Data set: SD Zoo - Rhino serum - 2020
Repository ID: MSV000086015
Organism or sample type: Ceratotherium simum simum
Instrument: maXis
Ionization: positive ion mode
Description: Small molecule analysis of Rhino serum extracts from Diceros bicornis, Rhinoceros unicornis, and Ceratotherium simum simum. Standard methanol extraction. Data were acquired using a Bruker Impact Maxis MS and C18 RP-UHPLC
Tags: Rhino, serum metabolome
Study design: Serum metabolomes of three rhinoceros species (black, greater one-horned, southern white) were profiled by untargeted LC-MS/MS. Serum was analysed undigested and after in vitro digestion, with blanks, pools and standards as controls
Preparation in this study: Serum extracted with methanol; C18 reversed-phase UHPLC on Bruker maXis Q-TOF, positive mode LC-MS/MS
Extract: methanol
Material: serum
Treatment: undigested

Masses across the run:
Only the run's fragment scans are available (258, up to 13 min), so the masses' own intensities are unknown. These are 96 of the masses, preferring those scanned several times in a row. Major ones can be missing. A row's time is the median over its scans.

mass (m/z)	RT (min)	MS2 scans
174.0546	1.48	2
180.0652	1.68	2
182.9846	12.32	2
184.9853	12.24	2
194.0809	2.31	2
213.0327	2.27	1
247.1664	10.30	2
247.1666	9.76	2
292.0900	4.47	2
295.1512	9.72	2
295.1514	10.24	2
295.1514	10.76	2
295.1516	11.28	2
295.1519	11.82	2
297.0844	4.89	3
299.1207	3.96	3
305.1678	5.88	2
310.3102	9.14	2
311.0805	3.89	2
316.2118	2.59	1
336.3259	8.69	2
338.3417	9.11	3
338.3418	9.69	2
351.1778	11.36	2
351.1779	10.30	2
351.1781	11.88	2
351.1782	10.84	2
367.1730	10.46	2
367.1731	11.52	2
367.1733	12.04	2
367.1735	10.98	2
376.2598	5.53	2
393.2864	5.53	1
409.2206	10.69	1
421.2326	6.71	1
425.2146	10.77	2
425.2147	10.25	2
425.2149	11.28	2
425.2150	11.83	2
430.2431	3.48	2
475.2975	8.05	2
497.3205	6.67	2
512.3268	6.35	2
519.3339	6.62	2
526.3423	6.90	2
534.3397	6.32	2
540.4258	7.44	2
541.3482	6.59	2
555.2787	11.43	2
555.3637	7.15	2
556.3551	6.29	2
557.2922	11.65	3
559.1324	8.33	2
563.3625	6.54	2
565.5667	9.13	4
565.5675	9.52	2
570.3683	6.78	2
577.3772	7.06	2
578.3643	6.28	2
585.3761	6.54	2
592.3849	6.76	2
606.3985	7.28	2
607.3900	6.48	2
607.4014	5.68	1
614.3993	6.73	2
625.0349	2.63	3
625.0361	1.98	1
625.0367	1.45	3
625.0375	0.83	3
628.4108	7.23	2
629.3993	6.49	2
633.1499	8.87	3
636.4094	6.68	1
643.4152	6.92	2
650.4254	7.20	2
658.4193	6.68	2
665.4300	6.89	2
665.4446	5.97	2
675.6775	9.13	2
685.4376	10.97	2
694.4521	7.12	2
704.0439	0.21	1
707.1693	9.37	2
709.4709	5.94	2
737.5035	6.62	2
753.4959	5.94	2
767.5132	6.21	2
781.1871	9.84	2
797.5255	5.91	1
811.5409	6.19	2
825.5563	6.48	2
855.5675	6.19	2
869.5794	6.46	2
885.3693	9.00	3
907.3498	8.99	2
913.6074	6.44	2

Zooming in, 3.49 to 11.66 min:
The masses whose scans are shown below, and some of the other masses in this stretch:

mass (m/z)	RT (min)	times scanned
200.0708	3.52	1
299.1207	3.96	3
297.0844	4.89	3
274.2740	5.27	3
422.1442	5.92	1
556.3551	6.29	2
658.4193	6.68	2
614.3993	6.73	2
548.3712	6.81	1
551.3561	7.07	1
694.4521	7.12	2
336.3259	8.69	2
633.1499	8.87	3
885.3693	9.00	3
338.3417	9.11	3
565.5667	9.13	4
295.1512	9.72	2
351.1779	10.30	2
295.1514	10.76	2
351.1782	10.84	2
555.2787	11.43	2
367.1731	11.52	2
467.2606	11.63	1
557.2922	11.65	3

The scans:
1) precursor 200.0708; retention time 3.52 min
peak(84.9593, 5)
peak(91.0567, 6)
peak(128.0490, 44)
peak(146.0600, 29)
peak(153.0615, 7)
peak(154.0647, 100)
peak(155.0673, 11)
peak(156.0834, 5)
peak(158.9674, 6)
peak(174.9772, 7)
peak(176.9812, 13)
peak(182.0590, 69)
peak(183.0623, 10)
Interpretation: Likely 3-quinolin-2-ylprop-2-enoic acid, O=C(O)C=Cc1ccc2ccccc2n1 (C12H9NO2, [M+H]+). (p = 0.73).
Fragment ions: 128.0490 C9H6N+; 146.0600 C9H8NO+; 154.0647 C11H8N+; 182.0590 C12H8NO+
Candidates for C12H9NO2 [M+H]+, with the chance of each: 3-quinolin-2-ylprop-2-enoic acid, O=C(O)C=Cc1ccc2ccccc2n1 73%; other 27%

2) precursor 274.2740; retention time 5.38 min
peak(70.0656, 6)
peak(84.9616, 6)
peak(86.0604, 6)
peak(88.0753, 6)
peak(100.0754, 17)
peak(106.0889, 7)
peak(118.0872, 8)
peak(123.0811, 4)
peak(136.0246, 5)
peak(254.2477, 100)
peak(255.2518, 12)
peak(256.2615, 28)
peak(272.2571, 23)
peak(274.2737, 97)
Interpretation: The ion is C16H36NO2+.

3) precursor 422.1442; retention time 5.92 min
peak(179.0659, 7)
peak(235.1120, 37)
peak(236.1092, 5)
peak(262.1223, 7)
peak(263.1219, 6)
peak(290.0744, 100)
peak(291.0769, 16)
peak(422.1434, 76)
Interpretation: Candidate ion formulas, none certain: C21H23ClF2N3O2+ 0.12. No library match.

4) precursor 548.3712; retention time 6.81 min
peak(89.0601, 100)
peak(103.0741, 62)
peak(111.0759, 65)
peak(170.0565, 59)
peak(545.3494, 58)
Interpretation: Best ion formula, uncertain: C28H55NO7P+.

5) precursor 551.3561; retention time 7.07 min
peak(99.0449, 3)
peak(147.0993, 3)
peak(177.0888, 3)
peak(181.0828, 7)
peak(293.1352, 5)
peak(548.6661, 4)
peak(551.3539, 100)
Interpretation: [M+Na]+ of C29H52O8; best candidate, uncertain: CCCCCCCCCc1ccc(OCCOCCOCCOCCOCCOCCOCCO)cc1. (p = 0.55).
Fragment ions: 99.0449 C5H7O2+; 177.0888 C9H14NaO2+; 181.0828 C8H14NaO3+; 293.1352 C14H22NaO5+; 551.3539 C29H52NaO8+ (precursor)
Candidates for C29H52O8 [M+Na]+, with the chance of each: CCCCCCCCCc1ccc(OCCOCCOCCOCCOCCOCCOCCO)cc1 55%; other 45%

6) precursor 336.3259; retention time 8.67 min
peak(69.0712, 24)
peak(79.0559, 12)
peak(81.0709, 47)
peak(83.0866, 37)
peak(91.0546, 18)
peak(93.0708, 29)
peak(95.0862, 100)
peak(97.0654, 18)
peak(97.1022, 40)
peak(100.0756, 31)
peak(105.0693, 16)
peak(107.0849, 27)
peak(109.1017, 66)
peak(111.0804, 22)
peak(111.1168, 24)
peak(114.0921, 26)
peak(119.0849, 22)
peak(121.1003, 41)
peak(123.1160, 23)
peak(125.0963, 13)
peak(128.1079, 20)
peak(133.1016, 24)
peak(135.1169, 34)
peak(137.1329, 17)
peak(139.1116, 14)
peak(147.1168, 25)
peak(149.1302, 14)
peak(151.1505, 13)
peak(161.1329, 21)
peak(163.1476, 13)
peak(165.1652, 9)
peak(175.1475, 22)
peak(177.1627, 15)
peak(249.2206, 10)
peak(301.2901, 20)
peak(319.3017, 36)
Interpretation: The ion is C22H42NO+. (p = 0.97).
Fragment ions: 81.0709 C6H9+; 83.0866 C6H11+; 91.0546 C7H7+; 93.0708 C7H9+; 95.0862 C7H11+; 97.0654 C6H9O+; 97.1022 C7H13+; 100.0756 C5H10NO+; 105.0693 C8H9+; 107.0849 C8H11+; 109.1017 C8H13+; 111.0804 C7H11O+; 111.1168 C8H15+; 114.0921 C6H12NO+; 119.0849 C9H11+; 121.1003 C9H13+; 123.1160 C9H15+; 125.0963 C8H13O+; 128.1079 C7H14NO+; 133.1016 C10H13+; 135.1169 C10H15+; 137.1329 C10H17+; 139.1116 C9H15O+; 147.1168 C11H15+; 161.1329 C12H17+; 163.1476 C12H19+; 175.1475 C13H19+; 177.1627 C13H21+; 249.2206 C17H29O+; 301.2901 C22H37+

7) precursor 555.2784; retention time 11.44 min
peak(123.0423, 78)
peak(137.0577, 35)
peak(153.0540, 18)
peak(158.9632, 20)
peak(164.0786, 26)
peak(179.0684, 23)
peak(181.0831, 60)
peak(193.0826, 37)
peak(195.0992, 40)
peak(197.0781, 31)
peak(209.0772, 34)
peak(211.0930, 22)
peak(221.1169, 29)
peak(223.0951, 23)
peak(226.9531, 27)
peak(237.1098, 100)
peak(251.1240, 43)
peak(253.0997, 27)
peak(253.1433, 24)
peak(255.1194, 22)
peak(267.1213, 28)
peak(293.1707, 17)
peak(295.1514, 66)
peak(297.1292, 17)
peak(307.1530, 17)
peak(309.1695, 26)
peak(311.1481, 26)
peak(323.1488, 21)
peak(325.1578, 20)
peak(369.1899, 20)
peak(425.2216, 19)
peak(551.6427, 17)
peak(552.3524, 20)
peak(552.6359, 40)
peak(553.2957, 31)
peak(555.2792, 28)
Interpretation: Candidate ion formulas, none certain: C26H44NaO11+ 0.11. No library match.

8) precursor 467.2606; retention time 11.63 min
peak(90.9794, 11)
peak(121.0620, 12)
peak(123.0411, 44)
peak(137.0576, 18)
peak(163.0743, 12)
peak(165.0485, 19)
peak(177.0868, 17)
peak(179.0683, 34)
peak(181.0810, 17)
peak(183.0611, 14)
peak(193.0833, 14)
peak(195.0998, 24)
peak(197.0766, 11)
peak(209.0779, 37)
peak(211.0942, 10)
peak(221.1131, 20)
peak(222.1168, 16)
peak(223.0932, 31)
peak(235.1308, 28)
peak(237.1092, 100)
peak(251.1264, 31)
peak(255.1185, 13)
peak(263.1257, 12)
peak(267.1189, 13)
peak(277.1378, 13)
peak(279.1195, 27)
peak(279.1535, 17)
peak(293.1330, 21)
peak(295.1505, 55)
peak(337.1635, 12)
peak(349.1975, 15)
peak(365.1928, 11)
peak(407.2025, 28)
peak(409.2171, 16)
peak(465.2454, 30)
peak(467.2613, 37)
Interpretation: No formula scored well. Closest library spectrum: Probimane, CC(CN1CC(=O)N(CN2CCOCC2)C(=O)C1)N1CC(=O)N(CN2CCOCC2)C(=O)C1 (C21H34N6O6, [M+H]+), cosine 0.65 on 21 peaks; too weak to name it.

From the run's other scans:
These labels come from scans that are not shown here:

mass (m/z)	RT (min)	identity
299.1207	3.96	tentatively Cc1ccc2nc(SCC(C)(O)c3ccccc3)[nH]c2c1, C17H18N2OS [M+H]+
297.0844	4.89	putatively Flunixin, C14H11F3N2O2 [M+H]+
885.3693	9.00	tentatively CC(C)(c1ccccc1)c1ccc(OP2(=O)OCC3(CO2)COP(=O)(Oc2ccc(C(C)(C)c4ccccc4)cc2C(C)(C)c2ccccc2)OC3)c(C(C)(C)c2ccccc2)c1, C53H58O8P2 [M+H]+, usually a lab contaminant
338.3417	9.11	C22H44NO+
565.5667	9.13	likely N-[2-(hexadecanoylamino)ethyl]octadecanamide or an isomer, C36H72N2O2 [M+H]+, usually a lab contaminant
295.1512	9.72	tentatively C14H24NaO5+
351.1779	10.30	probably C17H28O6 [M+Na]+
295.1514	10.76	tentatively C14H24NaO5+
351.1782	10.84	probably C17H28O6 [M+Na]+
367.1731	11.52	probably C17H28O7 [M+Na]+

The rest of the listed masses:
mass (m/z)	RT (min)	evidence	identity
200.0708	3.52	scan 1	likely 3-quinolin-2-ylprop-2-enoic acid, C12H9NO2 [M+H]+
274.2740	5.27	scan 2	probably C16H36NO2+
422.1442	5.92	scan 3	no label
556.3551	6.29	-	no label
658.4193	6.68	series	probably a PEG-type polymer or detergent, one of a series with steps of C2H4O
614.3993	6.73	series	probably a PEG-type polymer or detergent, one of a series with steps of C2H4O
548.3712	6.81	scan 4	tentatively C28H55NO7P+
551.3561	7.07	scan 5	tentatively CCCCCCCCCc1ccc(OCCOCCOCCOCCOCCOCCOCCO)cc1, C29H52O8 [M+Na]+, usually a lab contaminant
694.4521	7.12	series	probably a PEG-type polymer or detergent, one of a series with steps of C2H4O
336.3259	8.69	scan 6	C22H42NO+
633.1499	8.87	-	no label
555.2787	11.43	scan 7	no label
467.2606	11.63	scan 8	no label
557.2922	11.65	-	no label